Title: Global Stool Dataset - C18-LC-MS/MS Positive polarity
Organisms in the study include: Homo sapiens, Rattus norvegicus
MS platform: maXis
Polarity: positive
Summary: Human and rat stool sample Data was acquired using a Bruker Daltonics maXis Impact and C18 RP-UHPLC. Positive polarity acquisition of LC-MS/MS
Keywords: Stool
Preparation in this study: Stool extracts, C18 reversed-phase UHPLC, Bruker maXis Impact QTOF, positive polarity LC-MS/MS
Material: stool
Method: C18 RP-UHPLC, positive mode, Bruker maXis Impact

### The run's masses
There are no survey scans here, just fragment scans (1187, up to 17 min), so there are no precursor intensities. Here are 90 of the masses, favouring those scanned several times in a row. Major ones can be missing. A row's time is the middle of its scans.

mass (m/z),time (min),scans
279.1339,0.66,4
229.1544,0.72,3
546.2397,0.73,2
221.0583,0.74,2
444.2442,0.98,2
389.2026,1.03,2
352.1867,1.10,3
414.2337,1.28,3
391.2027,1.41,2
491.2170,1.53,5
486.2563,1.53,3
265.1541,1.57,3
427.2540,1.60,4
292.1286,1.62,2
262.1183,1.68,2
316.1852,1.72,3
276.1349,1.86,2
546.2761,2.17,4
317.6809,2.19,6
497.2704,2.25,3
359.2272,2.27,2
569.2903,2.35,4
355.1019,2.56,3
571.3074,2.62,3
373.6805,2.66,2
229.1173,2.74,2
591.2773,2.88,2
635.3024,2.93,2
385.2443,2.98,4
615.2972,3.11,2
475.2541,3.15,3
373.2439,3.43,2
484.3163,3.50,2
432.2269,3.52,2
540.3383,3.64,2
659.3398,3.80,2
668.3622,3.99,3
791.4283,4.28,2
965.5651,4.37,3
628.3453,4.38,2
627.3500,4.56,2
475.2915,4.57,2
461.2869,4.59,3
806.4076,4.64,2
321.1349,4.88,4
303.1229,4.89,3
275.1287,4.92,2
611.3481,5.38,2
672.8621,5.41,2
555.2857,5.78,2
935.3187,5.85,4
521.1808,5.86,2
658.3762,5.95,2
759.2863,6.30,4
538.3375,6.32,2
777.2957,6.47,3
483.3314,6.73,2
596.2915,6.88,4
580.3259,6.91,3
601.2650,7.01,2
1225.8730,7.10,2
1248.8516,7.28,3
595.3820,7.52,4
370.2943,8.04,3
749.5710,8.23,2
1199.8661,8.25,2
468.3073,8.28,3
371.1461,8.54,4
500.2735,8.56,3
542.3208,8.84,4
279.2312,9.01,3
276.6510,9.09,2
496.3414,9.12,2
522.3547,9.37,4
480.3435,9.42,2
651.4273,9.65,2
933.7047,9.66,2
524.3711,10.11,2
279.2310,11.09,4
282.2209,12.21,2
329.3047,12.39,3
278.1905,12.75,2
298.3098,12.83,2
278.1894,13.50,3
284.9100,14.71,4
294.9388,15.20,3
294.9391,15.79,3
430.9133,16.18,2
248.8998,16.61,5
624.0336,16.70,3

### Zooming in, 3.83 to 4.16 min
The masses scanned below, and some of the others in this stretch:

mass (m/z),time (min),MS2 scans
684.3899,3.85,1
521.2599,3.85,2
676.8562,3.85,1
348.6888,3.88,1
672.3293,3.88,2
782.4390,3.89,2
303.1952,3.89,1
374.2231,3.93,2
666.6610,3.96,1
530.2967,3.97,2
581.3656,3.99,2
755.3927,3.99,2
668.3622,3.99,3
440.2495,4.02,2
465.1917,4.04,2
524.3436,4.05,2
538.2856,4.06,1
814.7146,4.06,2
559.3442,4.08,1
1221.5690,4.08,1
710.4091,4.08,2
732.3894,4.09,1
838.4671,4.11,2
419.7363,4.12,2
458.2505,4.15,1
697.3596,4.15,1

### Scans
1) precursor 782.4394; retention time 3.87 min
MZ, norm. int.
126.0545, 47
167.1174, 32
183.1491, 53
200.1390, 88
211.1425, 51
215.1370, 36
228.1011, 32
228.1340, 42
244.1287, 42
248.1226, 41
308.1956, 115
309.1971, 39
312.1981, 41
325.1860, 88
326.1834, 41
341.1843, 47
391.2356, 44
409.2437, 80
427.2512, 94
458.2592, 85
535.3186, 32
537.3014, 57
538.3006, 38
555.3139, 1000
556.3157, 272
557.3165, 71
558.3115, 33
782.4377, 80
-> Tentatively CCC(C)C(NC(=O)C(N)CC(N)=O)C(=O)N1CCCC1C(=O)N1CCCC1C(=O)NC(CC(C)C)C(=O)NC(C(=O)NC(CCC(N)=O)C(=O)O)C(C)O or a related isomer (C35H59N9O11, [M+H]+). Confidence 0.52.
Peaks:
  126.0545 C6H8NO2+
  183.1491 C10H19N2O+
  200.1390 C9H18N3O2+
  228.1340 C10H18N3O3+
  248.1226 C9H18N3O5+
  308.1956 C16H26N3O3+
  312.1981 C9H26N7O5+
  782.4377 C35H60N9O11+ (precursor)
Ranked candidates for C35H59N9O11 [M+H]+:
  CCC(C)C(NC(=O)C(N)CC(N)=O)C(=O)N1CCCC1C(=O)N1CCCC1C(=O)NC(CC(C)C)C(=O)NC(C(=O)NC(CCC(N)=O)C(=O)O)C(C)O (26%)
  something else (74%)

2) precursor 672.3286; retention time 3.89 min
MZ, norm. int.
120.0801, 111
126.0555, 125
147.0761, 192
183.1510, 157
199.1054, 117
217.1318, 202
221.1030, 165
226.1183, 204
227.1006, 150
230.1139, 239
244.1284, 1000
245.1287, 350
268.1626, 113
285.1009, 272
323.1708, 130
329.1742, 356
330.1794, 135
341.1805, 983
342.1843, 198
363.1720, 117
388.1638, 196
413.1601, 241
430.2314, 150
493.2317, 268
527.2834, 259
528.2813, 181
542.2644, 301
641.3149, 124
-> Fragments with one fitting formula: 126.0555 C6H8NO2+, 120.0801 C8H10N+.

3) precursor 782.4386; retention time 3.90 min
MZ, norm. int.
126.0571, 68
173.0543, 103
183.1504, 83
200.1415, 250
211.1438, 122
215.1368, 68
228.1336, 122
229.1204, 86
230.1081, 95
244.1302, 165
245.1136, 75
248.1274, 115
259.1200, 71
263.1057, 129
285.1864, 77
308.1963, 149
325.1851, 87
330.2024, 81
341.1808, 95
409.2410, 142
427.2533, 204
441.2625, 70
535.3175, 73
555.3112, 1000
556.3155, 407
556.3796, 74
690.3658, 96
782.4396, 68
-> Tentative composition C35H60N9O11+. Confidence 0.54.
Peaks:
  173.0543 C6H9N2O4+
  211.1438 C11H19N2O2+
  228.1336 C10H18N3O3+
  248.1274 C14H18NO3+
  285.1864 C8H25N6O5+
  308.1963 C16H26N3O3+
  782.4396 C35H60N9O11+ (precursor)
Ranked candidates for C35H59N9O11 [M+H]+:
  CCC(C)C(NC(=O)C(N)CC(N)=O)C(=O)N1CCCC1C(=O)N1CCCC1C(=O)NC(CC(C)C)C(=O)NC(C(=O)NC(CCC(N)=O)C(=O)O)C(C)O (15%)
  something else (85%)

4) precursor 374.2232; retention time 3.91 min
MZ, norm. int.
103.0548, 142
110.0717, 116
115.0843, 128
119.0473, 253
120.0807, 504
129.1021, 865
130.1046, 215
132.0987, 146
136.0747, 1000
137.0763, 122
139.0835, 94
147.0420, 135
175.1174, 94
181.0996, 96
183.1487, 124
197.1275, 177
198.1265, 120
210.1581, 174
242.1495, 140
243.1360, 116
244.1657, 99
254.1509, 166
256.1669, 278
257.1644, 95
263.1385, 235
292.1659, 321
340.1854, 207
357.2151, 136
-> Fragments with one fitting formula: 120.0807 C8H10N+, 103.0548 C8H7+.

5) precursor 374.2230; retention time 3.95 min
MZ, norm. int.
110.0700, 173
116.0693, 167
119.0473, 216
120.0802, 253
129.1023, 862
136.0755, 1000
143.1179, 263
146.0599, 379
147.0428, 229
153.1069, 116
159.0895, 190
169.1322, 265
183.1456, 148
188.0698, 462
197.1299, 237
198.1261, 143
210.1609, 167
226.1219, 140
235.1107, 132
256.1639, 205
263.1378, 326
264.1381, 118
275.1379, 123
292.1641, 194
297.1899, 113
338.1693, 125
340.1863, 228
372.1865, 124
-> Fragments with one fitting formula: 143.1179 C7H15N2O+, 129.1023 C6H13N2O+, 120.0802 C8H10N+, 116.0693 C5H10NO2+.

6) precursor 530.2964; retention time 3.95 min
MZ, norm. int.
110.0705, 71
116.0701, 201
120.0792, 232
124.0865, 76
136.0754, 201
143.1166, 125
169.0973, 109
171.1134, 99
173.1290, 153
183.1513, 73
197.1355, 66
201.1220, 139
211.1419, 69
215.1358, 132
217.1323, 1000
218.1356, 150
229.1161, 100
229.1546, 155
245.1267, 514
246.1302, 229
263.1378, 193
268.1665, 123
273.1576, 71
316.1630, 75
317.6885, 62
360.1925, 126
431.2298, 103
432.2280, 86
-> Tentative composition C27H40N5O6+. Confidence 0.56.
Peaks:
  110.0705 C5H8N3+
  116.0701 C5H10NO2+
  124.0865 C6H10N3+
  136.0754 C8H10NO+
  143.1166 C7H15N2O+
  169.0973 C8H13N2O2+
  171.1134 C8H15N2O2+
  173.1290 C8H17N2O2+
  201.1220 C9H17N2O3+
  217.1323 C13H17N2O+
  229.1546 C11H21N2O3+
  263.1378 C14H19N2O3+
  431.2298 C22H31N4O5+ loss of C5H9NO
  432.2280 C26H30N3O3+

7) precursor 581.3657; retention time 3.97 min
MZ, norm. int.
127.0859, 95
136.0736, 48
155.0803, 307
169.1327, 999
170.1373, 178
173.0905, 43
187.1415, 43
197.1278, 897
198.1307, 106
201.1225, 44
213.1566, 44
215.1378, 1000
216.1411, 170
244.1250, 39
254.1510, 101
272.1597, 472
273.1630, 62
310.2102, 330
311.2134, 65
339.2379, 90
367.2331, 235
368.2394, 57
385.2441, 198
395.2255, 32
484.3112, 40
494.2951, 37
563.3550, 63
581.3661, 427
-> Tentatively CC(C)CC(NC(=O)C(NC(=O)C1CCCN1)C(C)C)C(=O)NCC(=O)N1CCCC1C(=O)NC(C(=O)O)C(C)C or a related isomer (C28H48N6O7, [M+H]+). Confidence 0.50. Likely class: Polypeptides.
Peaks:
  127.0859 C6H11N2O+
  155.0803 C7H11N2O2+
  169.1327 C9H17N2O+
  197.1278 C10H17N2O2+
  201.1225 C9H17N2O3+
  215.1378 C10H19N2O3+
  272.1597 C12H22N3O4+
  367.2331 C18H31N4O4+
  385.2441 C18H33N4O5+
  563.3550 C28H47N6O6+ loss of H2O
  581.3661 C28H49N6O7+ (precursor)
Ranked candidates for C28H48N6O7 [M+H]+:
  CC(C)CC(NC(=O)C(NC(=O)C1CCCN1)C(C)C)C(=O)NCC(=O)N1CCCC1C(=O)NC(C(=O)O)C(C)C (20%)
  something else (80%)

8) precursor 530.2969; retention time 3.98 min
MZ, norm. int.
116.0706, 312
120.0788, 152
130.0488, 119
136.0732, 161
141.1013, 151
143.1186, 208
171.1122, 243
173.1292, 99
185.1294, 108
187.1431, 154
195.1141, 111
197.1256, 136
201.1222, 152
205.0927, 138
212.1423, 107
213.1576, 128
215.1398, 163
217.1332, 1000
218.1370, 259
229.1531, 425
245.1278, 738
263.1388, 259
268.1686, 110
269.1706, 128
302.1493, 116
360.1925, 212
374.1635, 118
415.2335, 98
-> Tentative composition C27H40N5O6+. Confidence 0.54.
Peaks:
  116.0706 C5H10NO2+
  130.0488 C5H8NO3+
  141.1013 C7H13N2O+
  143.1186 C7H15N2O+
  171.1122 C8H15N2O2+
  173.1292 C8H17N2O2+
  187.1431 C9H19N2O2+
  197.1256 C8H15N5O+•
  201.1222 C9H17N2O3+
  205.0927 C6H13N4O4+
  212.1423 C15H18N+
  215.1398 C10H19N2O3+
  217.1332 C13H17N2O+
  229.1531 C11H21N2O3+
  245.1278 C14H17N2O2+
  263.1388 C14H19N2O3+
  268.1686 C18H22NO+
  269.1706 C10H25N2O6+
  302.1493 C16H20N3O3+
  415.2335 C22H31N4O4+

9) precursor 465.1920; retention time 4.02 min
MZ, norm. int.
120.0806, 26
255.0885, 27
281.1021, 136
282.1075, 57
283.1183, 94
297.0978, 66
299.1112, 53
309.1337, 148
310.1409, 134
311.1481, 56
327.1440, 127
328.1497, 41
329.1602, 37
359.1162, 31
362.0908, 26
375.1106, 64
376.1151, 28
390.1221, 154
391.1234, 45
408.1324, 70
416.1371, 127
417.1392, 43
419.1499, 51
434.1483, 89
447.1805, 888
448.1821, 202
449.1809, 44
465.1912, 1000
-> Tentative composition C20H29N6O5S+. Confidence 0.69.
Peaks:
  375.1106 C17H19N4O4S+ loss of C3H10N2O
  390.1221 C17H20N5O4S+ loss of C3H9NO
  408.1324 C17H22N5O5S+ loss of C3H7N
  416.1371 C19H22N5O4S+
  419.1499 C18H23N6O4S+ loss of C2H6O
  434.1483 C19H24N5O5S+ loss of CH5N
  447.1805 C20H27N6O4S+ loss of H2O
  465.1912 C20H29N6O5S+ (precursor)

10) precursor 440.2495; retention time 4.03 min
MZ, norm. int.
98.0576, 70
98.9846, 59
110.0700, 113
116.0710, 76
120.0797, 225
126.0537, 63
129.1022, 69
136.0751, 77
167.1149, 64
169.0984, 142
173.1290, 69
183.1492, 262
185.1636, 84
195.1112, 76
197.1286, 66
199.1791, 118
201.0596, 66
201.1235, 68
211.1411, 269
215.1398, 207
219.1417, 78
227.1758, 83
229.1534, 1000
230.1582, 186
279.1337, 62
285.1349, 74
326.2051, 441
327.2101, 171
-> Fragments with one fitting formula: 116.0710 C5H10NO2+.

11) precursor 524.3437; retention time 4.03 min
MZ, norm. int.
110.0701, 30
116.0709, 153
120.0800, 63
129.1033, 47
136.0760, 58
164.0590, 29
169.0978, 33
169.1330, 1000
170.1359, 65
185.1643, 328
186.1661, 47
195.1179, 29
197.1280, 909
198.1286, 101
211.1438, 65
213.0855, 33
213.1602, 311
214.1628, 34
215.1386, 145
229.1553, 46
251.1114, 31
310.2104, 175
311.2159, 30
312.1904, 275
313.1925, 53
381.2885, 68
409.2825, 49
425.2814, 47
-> C26H46N5O6+; most likely C26H45N5O6 as [M+H]+. No structure assigned. Confidence 0.98. Likely class: Polypeptides.
Peaks:
  116.0709 C5H10NO2+
  120.0800 C8H10N+
  136.0760 C8H10NO+
  169.1330 C9H17N2O+
  185.1643 C10H21N2O+
  197.1280 C10H17N2O2+
  211.1438 C11H19N2O2+
  213.1602 C11H21N2O2+
  215.1386 C10H19N2O3+
  229.1553 C11H21N2O3+
  310.2104 C16H28N3O3+
  312.1904 C15H26N3O4+
  381.2885 C25H37N2O+
Ranked candidates for C26H45N5O6 [M+H]+:
  CC(C)CC(NC(=O)C(N)C(C)C)C(=O)N1CCCC1C(=O)NC(C(=O)N1CCCC1C(=O)O)C(C)C (45%)
  CCC(C)C(NC(=O)C(N)C(C)C)C(=O)N1CCCC1C(=O)NC(C(=O)N1CCCC1C(=O)O)C(C)C (in silico) (5%)
  something else (50%)

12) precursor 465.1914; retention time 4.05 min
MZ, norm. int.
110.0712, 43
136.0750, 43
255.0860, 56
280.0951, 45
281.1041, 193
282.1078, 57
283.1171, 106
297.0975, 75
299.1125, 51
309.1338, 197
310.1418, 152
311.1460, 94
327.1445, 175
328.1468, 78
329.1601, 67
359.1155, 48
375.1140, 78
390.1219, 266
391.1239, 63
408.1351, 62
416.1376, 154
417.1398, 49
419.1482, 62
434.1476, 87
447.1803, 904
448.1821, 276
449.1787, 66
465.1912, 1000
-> Tentative composition C20H29N6O5S+. Confidence 0.69.
Peaks:
  110.0712 C5H8N3+
  136.0750 C8H10NO+
  311.1460 C12H19N6O4+
  359.1155 C17H19N4O3S+
  390.1219 C17H20N5O4S+ loss of C3H9NO
  416.1376 C19H22N5O4S+
  419.1482 C18H23N6O4S+ loss of C2H6O
  434.1476 C19H24N5O5S+ loss of CH5N
  447.1803 C20H27N6O4S+ loss of H2O
  465.1912 C20H29N6O5S+ (precursor)

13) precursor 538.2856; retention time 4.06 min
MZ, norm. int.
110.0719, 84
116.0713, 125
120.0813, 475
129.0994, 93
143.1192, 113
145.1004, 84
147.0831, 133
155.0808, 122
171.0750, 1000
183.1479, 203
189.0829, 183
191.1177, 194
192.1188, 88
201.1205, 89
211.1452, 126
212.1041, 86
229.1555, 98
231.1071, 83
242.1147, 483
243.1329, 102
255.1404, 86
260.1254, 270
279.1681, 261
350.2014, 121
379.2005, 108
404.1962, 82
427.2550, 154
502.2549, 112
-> Fragments with one fitting formula: 145.1004 C11H13+, 120.0813 C8H10N+, 116.0713 C5H10NO2+.

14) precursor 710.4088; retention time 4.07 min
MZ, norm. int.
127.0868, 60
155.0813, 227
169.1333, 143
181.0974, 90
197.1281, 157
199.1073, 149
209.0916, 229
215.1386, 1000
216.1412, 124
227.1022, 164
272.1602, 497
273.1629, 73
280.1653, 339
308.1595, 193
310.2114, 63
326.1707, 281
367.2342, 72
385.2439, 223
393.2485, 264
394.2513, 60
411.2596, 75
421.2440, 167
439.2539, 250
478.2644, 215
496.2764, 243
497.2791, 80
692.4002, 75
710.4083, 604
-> Tentatively CC(C)CC(NC(=O)C(NC(=O)C1CCCN1C(=O)C(N)CCC(=O)O)C(C)C)C(=O)NCC(=O)N1CCCC1C(=O)NC(C(=O)O)C(C)C or a related isomer (C33H55N7O10, [M+H]+). Confidence 0.66.
Peaks:
  127.0868 C6H11N2O+
  155.0813 C7H11N2O2+
  169.1333 C9H17N2O+
  181.0974 C9H13N2O2+
  197.1281 C10H17N2O2+
  199.1073 C9H15N2O3+
  209.0916 C10H13N2O3+
  215.1386 C10H19N2O3+
  280.1653 C14H22N3O3+
  310.2114 C16H28N3O3+
  496.2764 C23H38N5O7+
  692.4002 C33H54N7O9+ loss of H2O
  710.4083 C33H56N7O10+ (precursor)

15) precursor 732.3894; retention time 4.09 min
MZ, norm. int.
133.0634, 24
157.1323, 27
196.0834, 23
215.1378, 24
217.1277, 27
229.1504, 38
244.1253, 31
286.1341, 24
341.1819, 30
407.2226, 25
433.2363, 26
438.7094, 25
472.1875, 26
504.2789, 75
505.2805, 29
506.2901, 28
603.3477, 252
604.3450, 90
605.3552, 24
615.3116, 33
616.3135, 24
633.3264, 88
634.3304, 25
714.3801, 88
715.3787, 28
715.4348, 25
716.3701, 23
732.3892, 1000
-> Comes out with scan 14, and together they fit one molecule, C33H55N7O10, as [M+H]+ there and [M+Na]+ here. Tentatively CC(C)CC(NC(=O)C(NC(=O)C1CCCN1C(=O)C(N)CCC(=O)O)C(C)C)C(=O)NCC(=O)N1CCCC1C(=O)NC(C(=O)O)C(C)C or a related isomer (C33H55N7O10, [M+Na]+). Confidence 0.59. Likely class: Polypeptides. Another ion of the same compound would help confirm this.
Peaks:
  157.1323 C8H17N2O+
  215.1378 C10H19N2O3+
  605.3552 C31H49N4O8+
  633.3264 C30H45N6O9+
  714.3801 C33H53N7NaO9+ loss of H2O
  732.3892 C33H55N7NaO10+ (precursor)

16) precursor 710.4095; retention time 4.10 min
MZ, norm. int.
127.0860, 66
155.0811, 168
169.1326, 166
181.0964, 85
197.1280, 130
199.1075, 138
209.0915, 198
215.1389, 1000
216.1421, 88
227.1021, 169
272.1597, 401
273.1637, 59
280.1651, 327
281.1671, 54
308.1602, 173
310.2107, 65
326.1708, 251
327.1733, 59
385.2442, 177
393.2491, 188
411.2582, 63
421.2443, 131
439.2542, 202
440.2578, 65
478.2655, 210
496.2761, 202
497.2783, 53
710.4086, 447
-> Tentatively CC(C)CC(NC(=O)C(NC(=O)C1CCCN1C(=O)C(N)CCC(=O)O)C(C)C)C(=O)NCC(=O)N1CCCC1C(=O)NC(C(=O)O)C(C)C or a related isomer (C33H55N7O10, [M+H]+). Confidence 0.66. Likely class: Polypeptides.
Peaks:
  127.0860 C6H11N2O+
  155.0811 C7H11N2O2+
  169.1326 C9H17N2O+
  181.0964 C9H13N2O2+
  197.1280 C10H17N2O2+
  199.1075 C9H15N2O3+
  209.0915 C10H13N2O3+
  215.1389 C10H19N2O3+
  280.1651 C14H22N3O3+
  310.2107 C16H28N3O3+
  496.2761 C23H38N5O7+
  710.4086 C33H56N7O10+ (precursor)

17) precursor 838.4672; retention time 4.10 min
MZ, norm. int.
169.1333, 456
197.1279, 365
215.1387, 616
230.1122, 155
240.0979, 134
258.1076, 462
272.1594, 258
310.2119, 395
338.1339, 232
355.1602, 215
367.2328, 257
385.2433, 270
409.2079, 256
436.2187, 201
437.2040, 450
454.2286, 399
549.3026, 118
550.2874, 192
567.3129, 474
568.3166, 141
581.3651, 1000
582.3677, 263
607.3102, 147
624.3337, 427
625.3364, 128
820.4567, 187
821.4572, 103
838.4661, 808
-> Tentatively CC(C)CC(NC(=O)C(NC(=O)C1CCCN1C(=O)C(CCC(=O)O)NC(=O)C(N)CCC(N)=O)C(C)C)C(=O)NCC(=O)N1CCCC1C(=O)NC(C(=O)O)C(C)C or a related isomer (C38H63N9O12, [M+H]+). Confidence 0.51.
Peaks:
  169.1333 C9H17N2O+
  197.1279 C10H17N2O2+
  215.1387 C10H19N2O3+
  230.1122 C9H16N3O4+
  310.2119 C16H28N3O3+
  820.4567 C38H62N9O11+ loss of H2O
  821.4572 C38H63N9O11+•
  838.4661 C38H64N9O12+ (precursor)
Ranked candidates for C38H63N9O12 [M+H]+:
  CC(C)CC(NC(=O)C(NC(=O)C1CCCN1C(=O)C(CCC(=O)O)NC(=O)C(N)CCC(N)=O)C(C)C)C(=O)NCC(=O)N1CCCC1C(=O)NC(C(=O)O)C(C)C (30%)
  something else (70%)

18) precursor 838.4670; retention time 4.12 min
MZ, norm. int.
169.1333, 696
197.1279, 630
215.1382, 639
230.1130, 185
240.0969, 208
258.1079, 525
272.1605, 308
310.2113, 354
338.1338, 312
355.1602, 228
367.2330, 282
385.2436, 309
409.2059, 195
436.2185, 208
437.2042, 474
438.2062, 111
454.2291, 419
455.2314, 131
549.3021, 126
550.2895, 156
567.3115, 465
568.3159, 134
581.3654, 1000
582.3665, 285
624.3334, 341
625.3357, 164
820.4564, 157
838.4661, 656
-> Tentatively CC(C)CC(NC(=O)C(NC(=O)C1CCCN1C(=O)C(CCC(=O)O)NC(=O)C(N)CCC(N)=O)C(C)C)C(=O)NCC(=O)N1CCCC1C(=O)NC(C(=O)O)C(C)C or a related isomer (C38H63N9O12, [M+H]+). Confidence 0.51.
Peaks:
  169.1333 C9H17N2O+
  197.1279 C10H17N2O2+
  215.1382 C10H19N2O3+
  240.0969 C10H14N3O4+
  310.2113 C16H28N3O3+
  820.4564 C38H62N9O11+ loss of H2O
  838.4661 C38H64N9O12+ (precursor)
Ranked candidates for C38H63N9O12 [M+H]+:
  CC(C)CC(NC(=O)C(NC(=O)C1CCCN1C(=O)C(CCC(=O)O)NC(=O)C(N)CCC(N)=O)C(C)C)C(=O)NCC(=O)N1CCCC1C(=O)NC(C(=O)O)C(C)C (38%)
  something else (62%)

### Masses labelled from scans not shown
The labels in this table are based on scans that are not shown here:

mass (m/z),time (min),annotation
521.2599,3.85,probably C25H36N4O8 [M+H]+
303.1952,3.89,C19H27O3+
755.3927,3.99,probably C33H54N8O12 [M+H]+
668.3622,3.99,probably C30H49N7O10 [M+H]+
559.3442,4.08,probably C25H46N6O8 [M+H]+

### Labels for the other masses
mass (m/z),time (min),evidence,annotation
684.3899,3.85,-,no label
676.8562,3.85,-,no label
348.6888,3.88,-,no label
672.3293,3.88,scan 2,no label
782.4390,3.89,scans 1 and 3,"tentatively CCC(C)C(NC(=O)C(N)CC(N)=O)C(=O)N1CCCC1C(=O)N1CCCC1C(=O)NC(CC(C)C)C(=O)NC(C(=O)NC(CCC(N)=O)C(=O)O)C(C)O or an isomer, C35H59N9O11 [M+H]+"
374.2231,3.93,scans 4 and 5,no label
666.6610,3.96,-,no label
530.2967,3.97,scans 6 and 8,tentatively C27H40N5O6+
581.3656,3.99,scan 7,"tentatively CC(C)CC(NC(=O)C(NC(=O)C1CCCN1)C(C)C)C(=O)NCC(=O)N1CCCC1C(=O)NC(C(=O)O)C(C)C or an isomer, C28H48N6O7 [M+H]+"
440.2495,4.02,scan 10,no label
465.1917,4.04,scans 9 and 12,tentatively C20H29N6O5S+
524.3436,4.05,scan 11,probably C26H45N5O6 [M+H]+
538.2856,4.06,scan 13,no label
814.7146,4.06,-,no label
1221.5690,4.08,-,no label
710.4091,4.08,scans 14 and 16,"tentatively CC(C)CC(NC(=O)C(NC(=O)C1CCCN1C(=O)C(N)CCC(=O)O)C(C)C)C(=O)NCC(=O)N1CCCC1C(=O)NC(C(=O)O)C(C)C or an isomer, C33H55N7O10 [M+H]+"
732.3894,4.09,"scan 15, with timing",probably [M+Na]+ of the molecule that gives 710.4091 (C33H55N7O10)
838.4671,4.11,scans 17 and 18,"tentatively CC(C)CC(NC(=O)C(NC(=O)C1CCCN1C(=O)C(CCC(=O)O)NC(=O)C(N)CCC(N)=O)C(C)C)C(=O)NCC(=O)N1CCCC1C(=O)NC(C(=O)O)C(C)C or an isomer, C38H63N9O12 [M+H]+"
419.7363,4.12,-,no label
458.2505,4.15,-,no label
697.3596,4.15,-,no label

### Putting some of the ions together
- At 4.08 min, 2 masses probably come from one molecule, tentatively CC(C)CC(NC(=O)C(NC(=O)C1CCCN1C(=O)C(N)CCC(=O)O)C(C)C)C(=O)NCC(=O)N1CCCC1C(=O)NC(C(=O)O)C(C)C or an isomer (C33H55N7O10): 710.4091 [M+H]+ and 732.3894 [M+Na]+.